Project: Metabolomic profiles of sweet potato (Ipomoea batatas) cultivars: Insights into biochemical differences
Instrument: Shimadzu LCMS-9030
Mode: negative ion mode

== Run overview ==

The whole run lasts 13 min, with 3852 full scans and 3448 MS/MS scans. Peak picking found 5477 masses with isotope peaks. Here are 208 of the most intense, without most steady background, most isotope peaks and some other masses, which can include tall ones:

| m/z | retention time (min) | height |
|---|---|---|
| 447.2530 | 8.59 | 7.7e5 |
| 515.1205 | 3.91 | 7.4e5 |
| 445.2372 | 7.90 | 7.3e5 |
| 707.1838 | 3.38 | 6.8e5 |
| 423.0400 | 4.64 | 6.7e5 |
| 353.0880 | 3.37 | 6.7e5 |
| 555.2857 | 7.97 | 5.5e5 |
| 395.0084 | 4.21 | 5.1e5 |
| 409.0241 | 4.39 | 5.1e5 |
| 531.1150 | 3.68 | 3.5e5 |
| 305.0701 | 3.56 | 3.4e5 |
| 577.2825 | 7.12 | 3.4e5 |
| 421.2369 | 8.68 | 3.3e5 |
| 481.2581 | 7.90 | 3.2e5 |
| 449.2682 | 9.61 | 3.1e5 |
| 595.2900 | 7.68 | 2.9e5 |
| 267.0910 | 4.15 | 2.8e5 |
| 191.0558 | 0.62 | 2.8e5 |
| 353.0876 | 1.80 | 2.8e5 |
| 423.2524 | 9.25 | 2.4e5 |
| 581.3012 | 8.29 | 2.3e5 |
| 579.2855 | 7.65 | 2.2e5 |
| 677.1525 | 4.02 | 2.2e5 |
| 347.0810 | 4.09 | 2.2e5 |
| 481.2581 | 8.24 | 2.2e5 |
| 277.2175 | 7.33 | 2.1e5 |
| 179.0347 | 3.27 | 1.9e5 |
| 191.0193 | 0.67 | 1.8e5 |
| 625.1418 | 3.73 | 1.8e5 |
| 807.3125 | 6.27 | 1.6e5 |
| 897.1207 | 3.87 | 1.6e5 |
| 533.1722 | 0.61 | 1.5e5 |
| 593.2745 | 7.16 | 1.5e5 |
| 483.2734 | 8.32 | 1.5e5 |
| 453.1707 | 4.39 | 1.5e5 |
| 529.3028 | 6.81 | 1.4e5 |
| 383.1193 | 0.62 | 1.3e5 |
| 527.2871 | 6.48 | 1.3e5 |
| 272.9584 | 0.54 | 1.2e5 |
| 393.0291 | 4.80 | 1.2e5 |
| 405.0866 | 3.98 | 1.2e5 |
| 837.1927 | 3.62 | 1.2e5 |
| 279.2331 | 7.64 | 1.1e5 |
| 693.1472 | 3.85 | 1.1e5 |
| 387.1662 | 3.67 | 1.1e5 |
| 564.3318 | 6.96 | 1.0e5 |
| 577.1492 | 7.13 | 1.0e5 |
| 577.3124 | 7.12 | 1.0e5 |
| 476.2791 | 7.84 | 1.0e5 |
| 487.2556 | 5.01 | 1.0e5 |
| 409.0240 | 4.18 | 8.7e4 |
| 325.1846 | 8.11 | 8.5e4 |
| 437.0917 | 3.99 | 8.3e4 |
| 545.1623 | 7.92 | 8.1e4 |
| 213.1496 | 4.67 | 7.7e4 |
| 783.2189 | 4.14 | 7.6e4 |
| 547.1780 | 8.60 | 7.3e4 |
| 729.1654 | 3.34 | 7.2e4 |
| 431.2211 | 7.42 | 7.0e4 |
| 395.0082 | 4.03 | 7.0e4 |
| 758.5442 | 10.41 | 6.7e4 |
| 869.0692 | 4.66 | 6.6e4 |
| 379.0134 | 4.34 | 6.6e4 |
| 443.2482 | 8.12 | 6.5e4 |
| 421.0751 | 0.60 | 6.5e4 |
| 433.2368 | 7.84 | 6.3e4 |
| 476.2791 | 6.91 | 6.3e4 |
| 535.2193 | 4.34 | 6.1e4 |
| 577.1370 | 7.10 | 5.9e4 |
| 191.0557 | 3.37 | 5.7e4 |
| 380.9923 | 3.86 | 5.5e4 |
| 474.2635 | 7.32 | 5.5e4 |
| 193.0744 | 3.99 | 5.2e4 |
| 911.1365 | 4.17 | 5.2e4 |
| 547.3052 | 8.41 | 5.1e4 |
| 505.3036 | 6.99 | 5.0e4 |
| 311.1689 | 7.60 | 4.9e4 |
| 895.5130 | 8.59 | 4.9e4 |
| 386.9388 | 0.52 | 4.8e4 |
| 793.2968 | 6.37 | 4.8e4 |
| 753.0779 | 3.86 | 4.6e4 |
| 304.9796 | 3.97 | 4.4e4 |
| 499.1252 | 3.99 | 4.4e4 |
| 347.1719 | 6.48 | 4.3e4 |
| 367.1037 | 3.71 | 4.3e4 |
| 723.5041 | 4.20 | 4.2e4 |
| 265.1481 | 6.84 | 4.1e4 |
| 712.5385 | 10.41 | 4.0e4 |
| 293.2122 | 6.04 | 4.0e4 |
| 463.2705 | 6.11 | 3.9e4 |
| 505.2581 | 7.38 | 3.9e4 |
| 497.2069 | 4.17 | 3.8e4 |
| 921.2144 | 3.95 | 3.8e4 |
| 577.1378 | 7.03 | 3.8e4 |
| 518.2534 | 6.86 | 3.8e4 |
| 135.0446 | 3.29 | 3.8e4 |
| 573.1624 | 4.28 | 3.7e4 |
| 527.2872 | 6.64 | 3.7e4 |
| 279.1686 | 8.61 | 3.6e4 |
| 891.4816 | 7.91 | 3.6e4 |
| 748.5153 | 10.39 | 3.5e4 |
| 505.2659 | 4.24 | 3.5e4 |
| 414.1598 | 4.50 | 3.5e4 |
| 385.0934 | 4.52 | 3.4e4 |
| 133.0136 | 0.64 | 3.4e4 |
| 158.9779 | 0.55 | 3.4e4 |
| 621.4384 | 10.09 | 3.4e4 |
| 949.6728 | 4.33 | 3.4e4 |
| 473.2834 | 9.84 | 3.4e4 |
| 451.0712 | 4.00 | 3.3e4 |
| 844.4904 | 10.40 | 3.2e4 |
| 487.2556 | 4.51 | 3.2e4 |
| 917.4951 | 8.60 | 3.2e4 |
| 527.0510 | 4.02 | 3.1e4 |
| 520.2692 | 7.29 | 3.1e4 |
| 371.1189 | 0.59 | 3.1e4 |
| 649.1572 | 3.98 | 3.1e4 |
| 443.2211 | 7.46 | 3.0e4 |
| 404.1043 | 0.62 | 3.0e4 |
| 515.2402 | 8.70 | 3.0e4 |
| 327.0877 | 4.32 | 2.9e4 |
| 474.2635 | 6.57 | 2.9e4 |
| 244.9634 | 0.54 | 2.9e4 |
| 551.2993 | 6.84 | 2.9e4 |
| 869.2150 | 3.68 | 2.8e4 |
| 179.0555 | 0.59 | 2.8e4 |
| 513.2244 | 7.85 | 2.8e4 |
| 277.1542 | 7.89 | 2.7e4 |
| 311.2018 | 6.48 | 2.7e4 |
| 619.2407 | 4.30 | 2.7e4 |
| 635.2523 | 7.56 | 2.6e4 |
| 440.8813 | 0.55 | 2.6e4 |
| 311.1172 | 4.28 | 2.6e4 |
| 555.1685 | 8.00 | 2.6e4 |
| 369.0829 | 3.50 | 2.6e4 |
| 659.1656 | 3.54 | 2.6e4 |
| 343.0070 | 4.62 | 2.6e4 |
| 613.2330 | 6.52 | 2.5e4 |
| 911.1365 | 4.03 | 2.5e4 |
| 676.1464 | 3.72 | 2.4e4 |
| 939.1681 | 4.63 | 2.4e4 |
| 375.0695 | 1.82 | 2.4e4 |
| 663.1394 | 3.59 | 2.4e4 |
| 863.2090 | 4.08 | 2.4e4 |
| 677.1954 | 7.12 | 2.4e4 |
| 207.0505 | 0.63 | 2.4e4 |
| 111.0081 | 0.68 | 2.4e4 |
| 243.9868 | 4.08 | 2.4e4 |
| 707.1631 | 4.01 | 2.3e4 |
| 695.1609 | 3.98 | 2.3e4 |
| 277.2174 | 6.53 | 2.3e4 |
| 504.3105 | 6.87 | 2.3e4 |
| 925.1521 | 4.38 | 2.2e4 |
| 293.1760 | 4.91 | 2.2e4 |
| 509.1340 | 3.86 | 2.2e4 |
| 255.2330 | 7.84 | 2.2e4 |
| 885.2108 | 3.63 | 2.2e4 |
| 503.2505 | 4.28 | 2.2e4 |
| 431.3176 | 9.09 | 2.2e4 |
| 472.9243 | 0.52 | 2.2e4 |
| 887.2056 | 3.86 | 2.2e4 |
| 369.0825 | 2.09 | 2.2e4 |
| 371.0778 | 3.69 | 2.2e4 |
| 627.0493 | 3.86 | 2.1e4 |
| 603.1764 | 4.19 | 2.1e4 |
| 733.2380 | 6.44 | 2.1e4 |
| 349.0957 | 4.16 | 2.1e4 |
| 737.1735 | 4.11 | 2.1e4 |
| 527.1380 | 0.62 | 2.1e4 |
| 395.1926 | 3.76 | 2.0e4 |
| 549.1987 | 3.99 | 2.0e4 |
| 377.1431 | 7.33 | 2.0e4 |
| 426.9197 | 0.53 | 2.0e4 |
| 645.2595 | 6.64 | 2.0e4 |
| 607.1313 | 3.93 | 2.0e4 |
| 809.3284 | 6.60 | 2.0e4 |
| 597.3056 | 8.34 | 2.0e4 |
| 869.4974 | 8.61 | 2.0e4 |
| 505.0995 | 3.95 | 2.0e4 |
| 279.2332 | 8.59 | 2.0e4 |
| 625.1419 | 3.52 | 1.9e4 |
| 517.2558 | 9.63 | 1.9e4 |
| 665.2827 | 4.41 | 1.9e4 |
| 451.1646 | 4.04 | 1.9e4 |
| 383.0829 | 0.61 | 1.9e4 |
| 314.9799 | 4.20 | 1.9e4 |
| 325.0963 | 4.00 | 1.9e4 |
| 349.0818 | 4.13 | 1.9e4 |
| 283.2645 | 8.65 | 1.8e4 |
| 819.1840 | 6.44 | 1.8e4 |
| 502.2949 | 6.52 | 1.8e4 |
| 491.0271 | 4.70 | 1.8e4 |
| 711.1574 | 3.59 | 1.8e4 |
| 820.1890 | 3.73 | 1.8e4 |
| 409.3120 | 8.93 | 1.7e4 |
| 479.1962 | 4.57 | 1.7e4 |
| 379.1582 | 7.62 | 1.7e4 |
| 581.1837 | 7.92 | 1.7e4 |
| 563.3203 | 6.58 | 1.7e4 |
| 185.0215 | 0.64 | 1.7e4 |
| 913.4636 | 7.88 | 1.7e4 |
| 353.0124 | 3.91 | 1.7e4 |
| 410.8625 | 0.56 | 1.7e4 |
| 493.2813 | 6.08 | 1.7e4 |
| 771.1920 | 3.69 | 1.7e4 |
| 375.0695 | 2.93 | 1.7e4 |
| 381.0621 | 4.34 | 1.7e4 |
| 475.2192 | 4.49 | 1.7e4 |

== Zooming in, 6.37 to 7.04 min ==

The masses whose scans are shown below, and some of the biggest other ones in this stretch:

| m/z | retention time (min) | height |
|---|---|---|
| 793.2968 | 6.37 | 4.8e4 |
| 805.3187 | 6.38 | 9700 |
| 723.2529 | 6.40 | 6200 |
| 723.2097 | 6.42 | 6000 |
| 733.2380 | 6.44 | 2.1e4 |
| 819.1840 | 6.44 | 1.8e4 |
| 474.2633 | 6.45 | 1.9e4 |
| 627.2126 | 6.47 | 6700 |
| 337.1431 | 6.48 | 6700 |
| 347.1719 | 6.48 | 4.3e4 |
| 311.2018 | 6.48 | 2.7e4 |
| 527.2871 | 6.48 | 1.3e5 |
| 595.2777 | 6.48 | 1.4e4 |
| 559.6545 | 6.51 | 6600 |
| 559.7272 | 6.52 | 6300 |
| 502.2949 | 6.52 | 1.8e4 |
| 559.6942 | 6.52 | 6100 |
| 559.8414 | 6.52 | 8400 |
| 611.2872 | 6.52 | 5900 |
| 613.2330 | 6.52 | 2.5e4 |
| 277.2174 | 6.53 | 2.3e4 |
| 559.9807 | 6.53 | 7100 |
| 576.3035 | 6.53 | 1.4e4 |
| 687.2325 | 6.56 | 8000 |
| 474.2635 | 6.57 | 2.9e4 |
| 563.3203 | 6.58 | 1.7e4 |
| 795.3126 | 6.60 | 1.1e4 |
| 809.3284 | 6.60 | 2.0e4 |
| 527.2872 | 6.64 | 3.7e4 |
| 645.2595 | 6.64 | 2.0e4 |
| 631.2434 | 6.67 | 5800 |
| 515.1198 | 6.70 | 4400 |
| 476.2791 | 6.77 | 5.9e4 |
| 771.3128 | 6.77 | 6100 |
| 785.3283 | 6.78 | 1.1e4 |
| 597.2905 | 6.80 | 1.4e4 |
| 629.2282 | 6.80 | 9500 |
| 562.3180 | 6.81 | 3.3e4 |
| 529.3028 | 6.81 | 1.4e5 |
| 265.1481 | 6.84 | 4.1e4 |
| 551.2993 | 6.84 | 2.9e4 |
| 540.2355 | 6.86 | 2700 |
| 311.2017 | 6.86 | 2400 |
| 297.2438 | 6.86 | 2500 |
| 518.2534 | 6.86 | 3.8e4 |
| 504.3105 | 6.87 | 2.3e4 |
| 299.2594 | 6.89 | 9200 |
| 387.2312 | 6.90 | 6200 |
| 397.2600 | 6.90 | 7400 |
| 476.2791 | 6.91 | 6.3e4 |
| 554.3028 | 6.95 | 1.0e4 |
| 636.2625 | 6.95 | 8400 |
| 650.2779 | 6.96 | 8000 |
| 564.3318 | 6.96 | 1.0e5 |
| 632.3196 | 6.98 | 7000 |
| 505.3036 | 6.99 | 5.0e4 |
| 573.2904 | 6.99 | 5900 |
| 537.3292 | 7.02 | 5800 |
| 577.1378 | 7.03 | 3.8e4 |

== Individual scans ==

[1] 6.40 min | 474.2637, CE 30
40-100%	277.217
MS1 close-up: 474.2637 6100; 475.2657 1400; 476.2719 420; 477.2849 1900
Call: Probably LPE 18:3, C23H42NO7P, as [M-H]-. A better scan would help confirm this.

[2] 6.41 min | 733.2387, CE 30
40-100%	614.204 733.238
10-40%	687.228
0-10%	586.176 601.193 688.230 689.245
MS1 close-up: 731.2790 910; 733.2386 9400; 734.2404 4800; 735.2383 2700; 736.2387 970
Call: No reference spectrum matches. No formula scored well. Neutral losses: CO2 to 689.245, C5H8O4 to 601.193.

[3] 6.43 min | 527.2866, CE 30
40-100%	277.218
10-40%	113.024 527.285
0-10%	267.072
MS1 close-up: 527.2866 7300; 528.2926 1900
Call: C27H43O10-; most likely C27H44O10 as [M-H]-. No structure assigned.
Chance of each structure for C27H44O10 [M-H]-:
- CCC=CCC=CCC=CCCCCCCCC(=O)OCC(O)COC1OC(C(=O)O)C(O)C(O)C1O (in silico) 13%
- none of these 87%

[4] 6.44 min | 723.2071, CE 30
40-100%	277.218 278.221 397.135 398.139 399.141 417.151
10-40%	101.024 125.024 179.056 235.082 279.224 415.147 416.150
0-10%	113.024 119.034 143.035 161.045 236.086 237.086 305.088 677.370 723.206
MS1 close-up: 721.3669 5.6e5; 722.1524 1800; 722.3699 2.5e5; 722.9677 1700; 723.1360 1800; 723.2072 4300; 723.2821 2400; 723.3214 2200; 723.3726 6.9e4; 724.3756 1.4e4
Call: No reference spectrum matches. No formula scored well. Small ions: 113.024 C5H5O3-, 101.024 C4H5O3-. The spectrum may be mixed.

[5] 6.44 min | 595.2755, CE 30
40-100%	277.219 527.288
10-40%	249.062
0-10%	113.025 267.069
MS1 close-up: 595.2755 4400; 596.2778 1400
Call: Comes out with scan 3, and the two masses fit one molecule, C27H44O10, as [M-H]- there and [M-H+HCOONa]- here. The ion is then C28H44NaO12-.

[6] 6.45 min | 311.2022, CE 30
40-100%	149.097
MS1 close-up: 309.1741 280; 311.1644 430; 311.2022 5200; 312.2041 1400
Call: C21H27O2-; most likely C21H28O2 as [M-H]-. No structure assigned. Likely class: Benzene and substituted derivatives.
Chance of each structure for C21H28O2 [M-H]-:
- 4-tert-butyl-2-[(5-tert-butyl-2-hydroxyphenyl)methyl]phenol, CC(C)(C)c1ccc(O)c(Cc2cc(C(C)(C)C)ccc2O)c1 7%
- Cc1ccc(C(C)C)c(O)c1Cc1c(C)ccc(C(C)C)c1O 7%
- 2-tert-butyl-6-[(3-tert-butyl-2-hydroxyphenyl)methyl]phenol, CC(C)(C)c1cccc(Cc2cccc(C(C)(C)C)c2O)c1O 5%
- 4-butan-2-yl-2-[(5-butan-2-yl-2-hydroxyphenyl)methyl]phenol, CCC(C)c1ccc(O)c(Cc2cc(C(C)CC)ccc2O)c1 4%
- Cc1cc(Cc2cc(C)c(C(C)C)cc2O)c(O)cc1C(C)C 3%
- none of these 74%

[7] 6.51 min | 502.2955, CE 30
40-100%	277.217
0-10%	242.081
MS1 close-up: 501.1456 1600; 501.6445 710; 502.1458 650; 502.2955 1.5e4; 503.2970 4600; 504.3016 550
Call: C25H45NO7P-; most likely C25H46NO7P as [M-H]-. No structure assigned. Likely class: Glycerophospholipids.
Chance of each structure for C25H46NO7P [M-H]-:
- CCC=CCC=CCC=CCCCCCCCC(=O)OCC(O)COP(=O)(O)OCCN(C)C 43%
- none of these 57%

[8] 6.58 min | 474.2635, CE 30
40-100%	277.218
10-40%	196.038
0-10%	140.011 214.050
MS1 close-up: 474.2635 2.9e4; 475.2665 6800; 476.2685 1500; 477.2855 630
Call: lysophosphatidylethanolamine; LPE 18:3; C23H42NO7P; [M-H]-. The chain is known only by its carbons and double bonds.

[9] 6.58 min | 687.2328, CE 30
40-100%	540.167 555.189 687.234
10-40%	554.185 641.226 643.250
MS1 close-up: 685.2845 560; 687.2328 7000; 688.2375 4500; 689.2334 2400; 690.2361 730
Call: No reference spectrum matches. No formula scored well. Neutral losses: CH2O2 to 641.226, C5H8O4 to 555.189.

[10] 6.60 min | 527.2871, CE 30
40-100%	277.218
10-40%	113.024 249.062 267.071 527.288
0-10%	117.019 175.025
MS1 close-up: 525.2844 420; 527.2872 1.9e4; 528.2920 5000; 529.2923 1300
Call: C27H43O10-; most likely C27H44O10 as [M-H]-. No structure assigned.
Chance of each structure for C27H44O10 [M-H]-:
- CCC=CCC=CCC=CCCCCCCCC(=O)OCC(O)COC1OC(C(=O)O)C(O)C(O)C1O (in silico) 13%
- none of these 87%

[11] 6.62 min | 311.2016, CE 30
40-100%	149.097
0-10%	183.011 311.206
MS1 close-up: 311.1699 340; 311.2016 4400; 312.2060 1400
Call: C21H27O2-; most likely C21H28O2 as [M-H]-. No structure assigned.
Chance of each structure for C21H28O2 [M-H]-:
- 2-[(3,5-diethyl-2-hydroxyphenyl)methyl]-4,6-diethylphenol, CCc1cc(CC)c(O)c(Cc2cc(CC)cc(CC)c2O)c1 13%
- 4-tert-butyl-2-[(5-tert-butyl-2-hydroxyphenyl)methyl]phenol, CC(C)(C)c1ccc(O)c(Cc2cc(C(C)(C)C)ccc2O)c1 6%
- Cc1ccc(C(C)C)c(O)c1Cc1c(C)ccc(C(C)C)c1O 5%
- none of these 76%

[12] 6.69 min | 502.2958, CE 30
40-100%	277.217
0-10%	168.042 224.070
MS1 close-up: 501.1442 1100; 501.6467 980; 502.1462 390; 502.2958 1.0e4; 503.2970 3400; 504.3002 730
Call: C25H45NO7P-; most likely C25H46NO7P as [M-H]-. No structure assigned. Likely class: Glycerophospholipids.
Chance of each structure for C25H46NO7P [M-H]-:
- CCC=CCC=CCC=CCCCCCCCC(=O)OCC(O)COP(=O)(O)OCCN(C)C 43%
- none of these 57%

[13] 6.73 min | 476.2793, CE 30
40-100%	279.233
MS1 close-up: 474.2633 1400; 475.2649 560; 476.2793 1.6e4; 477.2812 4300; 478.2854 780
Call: Probably LPE 18:2, C23H44NO7P, as [M-H]-.

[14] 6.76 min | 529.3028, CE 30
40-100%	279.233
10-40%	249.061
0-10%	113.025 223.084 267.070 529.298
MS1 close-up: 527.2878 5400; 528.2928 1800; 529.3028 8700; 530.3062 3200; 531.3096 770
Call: C27H45O10-; most likely C27H46O10 as [M-H]-. No structure assigned.
Chance of each structure for C27H46O10 [M-H]-:
- CCCCCC=CCC=CCCCCCCCC(=O)OCC(O)COC1OC(C(=O)O)C(O)C(O)C1O 16%
- none of these 84%

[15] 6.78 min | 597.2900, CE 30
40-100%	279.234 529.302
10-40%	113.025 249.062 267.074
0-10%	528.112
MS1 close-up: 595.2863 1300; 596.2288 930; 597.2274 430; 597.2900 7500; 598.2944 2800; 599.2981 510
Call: Comes out with scan 14, and the two masses fit one molecule, C27H46O10, as [M-H]- there and [M-H+HCOONa]- here. The ion is then C28H46NaO12-.

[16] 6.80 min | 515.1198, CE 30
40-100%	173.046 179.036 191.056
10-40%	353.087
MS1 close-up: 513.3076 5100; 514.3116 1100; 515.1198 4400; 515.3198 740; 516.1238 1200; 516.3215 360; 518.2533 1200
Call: [M-H]- of C25H24O12; best candidate, uncertain: 3,4-di-O-caffeoylquinic acid, O=C(C=Cc1ccc(O)c(O)c1)OC1CC(O)(C(=O)O)CC(O)C1OC(=O)C=Cc1ccc(O)c(O)c1. Likely class: Organooxygen compounds.
Chance of each structure for C25H24O12 [M-H]-:
- 3,4-di-O-caffeoylquinic acid, O=C(C=Cc1ccc(O)c(O)c1)OC1CC(O)(C(=O)O)CC(O)C1OC(=O)C=Cc1ccc(O)c(O)c1 70%
- Isochlorogenic acid A, O=C(C=Cc1ccc(O)c(O)c1)OC1CC(O)(C(=O)O)CC(OC(=O)C=Cc2ccc(O)c(O)c2)C1O 5%
- none of these 25%

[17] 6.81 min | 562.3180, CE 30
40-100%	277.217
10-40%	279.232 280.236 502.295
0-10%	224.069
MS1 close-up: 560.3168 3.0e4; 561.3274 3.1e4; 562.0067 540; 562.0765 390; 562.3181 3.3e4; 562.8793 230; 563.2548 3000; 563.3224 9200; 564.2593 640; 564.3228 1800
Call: Fragments are those of a lysophosphatidylcholine. Mass fits LPC 18:3, C26H48NO7P, as [M+HCOO]-. Double-bond position and branching are not determined.

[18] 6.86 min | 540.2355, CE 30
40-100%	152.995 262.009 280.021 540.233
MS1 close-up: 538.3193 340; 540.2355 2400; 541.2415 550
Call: Probably LPS 18:3, C24H42NO9P, as [M+Na-2H]-. Another ion of the same compound would help confirm this.

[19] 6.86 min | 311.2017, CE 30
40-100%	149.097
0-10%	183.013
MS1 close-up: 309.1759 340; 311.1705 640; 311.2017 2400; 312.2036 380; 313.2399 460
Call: C21H27O2-; most likely C21H28O2 as [M-H]-. No structure assigned. Likely class: Benzene and substituted derivatives.
Chance of each structure for C21H28O2 [M-H]-:
- 2-[(3,5-diethyl-2-hydroxyphenyl)methyl]-4,6-diethylphenol, CCc1cc(CC)c(O)c(Cc2cc(CC)cc(CC)c2O)c1 10%
- Cc1cc(Cc2cc(C)c(C(C)C)cc2O)c(O)cc1C(C)C 7%
- 2-tert-butyl-6-[(3-tert-butyl-2-hydroxyphenyl)methyl]phenol, CC(C)(C)c1cccc(Cc2cccc(C(C)(C)C)c2O)c1O 6%
- 4-tert-butyl-2-[(5-tert-butyl-2-hydroxyphenyl)methyl]phenol, CC(C)(C)c1ccc(O)c(Cc2cc(C(C)(C)C)ccc2O)c1 6%
- none of these 71%

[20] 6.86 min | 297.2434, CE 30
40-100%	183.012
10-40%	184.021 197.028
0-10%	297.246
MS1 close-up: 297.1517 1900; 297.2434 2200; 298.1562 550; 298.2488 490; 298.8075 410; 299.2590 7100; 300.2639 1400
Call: C18H33O3-; most likely C18H34O3 as [M-H]-. No structure assigned. Some main peaks are unassigned, so the spectrum may be mixed.

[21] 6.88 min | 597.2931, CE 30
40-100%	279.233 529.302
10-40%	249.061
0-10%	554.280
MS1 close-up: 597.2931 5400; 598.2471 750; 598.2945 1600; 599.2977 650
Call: Comes out with scan 14, and together they fit one molecule, C27H46O10, as [M-H]- there and [M-H+HCOONa]- here. The ion is then C28H46NaO12-.

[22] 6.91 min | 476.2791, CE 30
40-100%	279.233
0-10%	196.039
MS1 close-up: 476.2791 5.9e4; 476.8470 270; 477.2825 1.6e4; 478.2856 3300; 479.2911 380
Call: [M-H]- of LPE 18:2, C23H44NO7P (rule-based lipid annotation).

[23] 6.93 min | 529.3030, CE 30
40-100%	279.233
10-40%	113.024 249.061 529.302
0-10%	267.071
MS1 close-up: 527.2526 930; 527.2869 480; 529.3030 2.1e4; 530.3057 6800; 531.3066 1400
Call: C27H45O10-; most likely C27H46O10 as [M-H]-. No structure assigned.
Chance of each structure for C27H46O10 [M-H]-:
- CCCCCC=CCC=CCCCCCCCC(=O)OCC(O)COC1OC(C(=O)O)C(O)C(O)C1O 16%
- none of these 84%

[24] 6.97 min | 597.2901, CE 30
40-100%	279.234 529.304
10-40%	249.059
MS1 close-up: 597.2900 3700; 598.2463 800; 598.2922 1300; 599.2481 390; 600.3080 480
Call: This mass peaks at the same time as that of scan 14, and the two masses fit one molecule, C27H46O10, as [M-H]- there and [M-H+HCOONa]- here. That would make the ion C28H46NaO12-.

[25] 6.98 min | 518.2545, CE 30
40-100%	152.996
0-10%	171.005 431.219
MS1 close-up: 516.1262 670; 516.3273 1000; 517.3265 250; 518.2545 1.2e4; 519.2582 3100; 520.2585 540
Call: Comes out with scan 18, and the two masses fit one molecule, C24H42NO9P, as [M+Na-2H]- there and [M-H]- here. [M-H]- of LPS 18:3, C24H42NO9P.

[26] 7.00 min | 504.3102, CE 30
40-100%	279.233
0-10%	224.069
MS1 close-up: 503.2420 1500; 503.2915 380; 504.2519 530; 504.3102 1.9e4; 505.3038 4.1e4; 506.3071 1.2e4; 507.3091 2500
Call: C25H47NO7P-; most likely C25H48NO7P as [M-H]-. No structure assigned. Likely class: Glycerophospholipids.
Chance of each structure for C25H48NO7P [M-H]-:
- CCCCCC=CCC=CCCCCCCCC(=O)OCC(O)COP(=O)(O)OCCN(C)C (in silico) 13%
- CCCCCC=CCC=CCCCCCCCC(=O)OC(CO)COP(=O)(O)OCCN(C)C 13%
- none of these 74%

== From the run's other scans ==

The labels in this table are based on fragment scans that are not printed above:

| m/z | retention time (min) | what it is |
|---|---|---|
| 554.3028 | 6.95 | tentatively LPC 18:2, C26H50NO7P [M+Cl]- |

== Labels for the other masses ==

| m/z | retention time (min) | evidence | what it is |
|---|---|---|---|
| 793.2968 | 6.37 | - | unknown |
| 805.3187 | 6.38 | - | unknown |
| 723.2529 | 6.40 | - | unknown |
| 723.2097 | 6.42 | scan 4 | unknown |
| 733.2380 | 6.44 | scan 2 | unknown |
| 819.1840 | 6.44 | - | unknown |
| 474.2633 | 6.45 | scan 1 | likely LPE 18:3, C23H42NO7P [M-H]- |
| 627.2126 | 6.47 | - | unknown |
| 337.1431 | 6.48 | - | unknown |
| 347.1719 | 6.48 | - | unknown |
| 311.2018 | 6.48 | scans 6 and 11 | probably C21H28O2 [M-H]- |
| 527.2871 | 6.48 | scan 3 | probably C27H44O10 [M-H]- |
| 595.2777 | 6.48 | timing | probably [M-H+HCOONa]- of the molecule that gives 527.2871 (C27H44O10) |
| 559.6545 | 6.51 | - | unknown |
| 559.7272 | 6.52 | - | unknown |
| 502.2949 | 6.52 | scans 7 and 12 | probably C25H46NO7P [M-H]- |
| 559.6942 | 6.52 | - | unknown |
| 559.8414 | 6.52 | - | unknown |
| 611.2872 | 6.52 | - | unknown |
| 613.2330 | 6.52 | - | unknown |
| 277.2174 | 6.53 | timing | probably an in-source fragment of the molecule that gives 502.2949 (C25H46NO7P) |
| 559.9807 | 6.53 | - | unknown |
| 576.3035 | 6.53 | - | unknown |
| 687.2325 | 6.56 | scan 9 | unknown |
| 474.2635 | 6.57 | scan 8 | LPE 18:3, C23H42NO7P [M-H]- |
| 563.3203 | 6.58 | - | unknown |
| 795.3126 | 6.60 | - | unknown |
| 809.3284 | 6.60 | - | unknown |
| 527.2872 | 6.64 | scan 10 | probably C27H44O10 [M-H]- |
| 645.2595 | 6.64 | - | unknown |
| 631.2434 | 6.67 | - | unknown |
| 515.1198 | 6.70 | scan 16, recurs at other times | tentatively 3,4-di-O-caffeoylquinic acid, C25H24O12 [M-H]- (perhaps background, or a peak's tail) |
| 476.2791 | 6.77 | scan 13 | likely LPE 18:2, C23H44NO7P [M-H]- |
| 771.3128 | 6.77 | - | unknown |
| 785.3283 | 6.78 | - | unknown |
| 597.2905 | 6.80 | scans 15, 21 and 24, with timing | probably [M-H+HCOONa]- of the molecule that gives 529.3028 (C27H46O10) |
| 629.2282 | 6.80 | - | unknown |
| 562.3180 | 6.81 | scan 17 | LPC 18:3, C26H48NO7P [M+HCOO]- |
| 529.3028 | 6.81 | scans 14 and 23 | probably C27H46O10 [M-H]- |
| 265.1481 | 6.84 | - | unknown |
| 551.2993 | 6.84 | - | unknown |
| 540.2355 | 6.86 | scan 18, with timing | probably [M+Na-2H]- of the molecule that gives 518.2534 (LPS 18:3) |
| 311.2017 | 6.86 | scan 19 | probably C21H28O2 [M-H]- |
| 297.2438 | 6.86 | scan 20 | probably C18H34O3 [M-H]- (the spectrum may be mixed) |
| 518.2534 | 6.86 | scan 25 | LPS 18:3, C24H42NO9P [M-H]- |
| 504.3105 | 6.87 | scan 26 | probably C25H48NO7P [M-H]- |
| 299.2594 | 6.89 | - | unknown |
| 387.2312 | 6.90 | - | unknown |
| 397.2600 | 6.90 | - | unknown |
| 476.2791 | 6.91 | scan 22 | LPE 18:2, C23H44NO7P [M-H]- |
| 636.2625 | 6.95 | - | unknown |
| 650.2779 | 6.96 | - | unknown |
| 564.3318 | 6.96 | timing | probably [M+HCOO]- of the molecule that gives 554.3028 (tentatively LPC 18:2) |
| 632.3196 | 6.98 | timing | probably [M+CF3COO]- of the molecule that gives 554.3028 (tentatively LPC 18:2) |
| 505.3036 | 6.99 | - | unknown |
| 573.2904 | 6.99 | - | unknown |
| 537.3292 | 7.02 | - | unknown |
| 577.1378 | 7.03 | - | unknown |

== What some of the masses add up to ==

- At 6.48 min, 2 masses probably come from one molecule, C27H44O10: 527.2871 [M-H]- and 595.2777 [M-H+HCOONa]-.
- At 6.52 min, 2 masses probably come from one molecule, C25H46NO7P: 502.2949 [M-H]- and 277.2174 fragment.
- At 6.81 min, 2 masses probably come from one molecule, C27H46O10: 529.3028 [M-H]- and 597.2905 [M-H+HCOONa]-.
- At 6.86 min, 2 masses probably come from one molecule, LPS 18:3 (C24H42NO9P): 518.2534 [M-H]- and 540.2355 [M+Na-2H]-.
- At 6.95 min, 3 masses probably come from one molecule, tentatively LPC 18:2 (C26H50NO7P): 554.3028 [M+Cl]-, 564.3318 [M+HCOO]- and 632.3196 [M+CF3COO]-.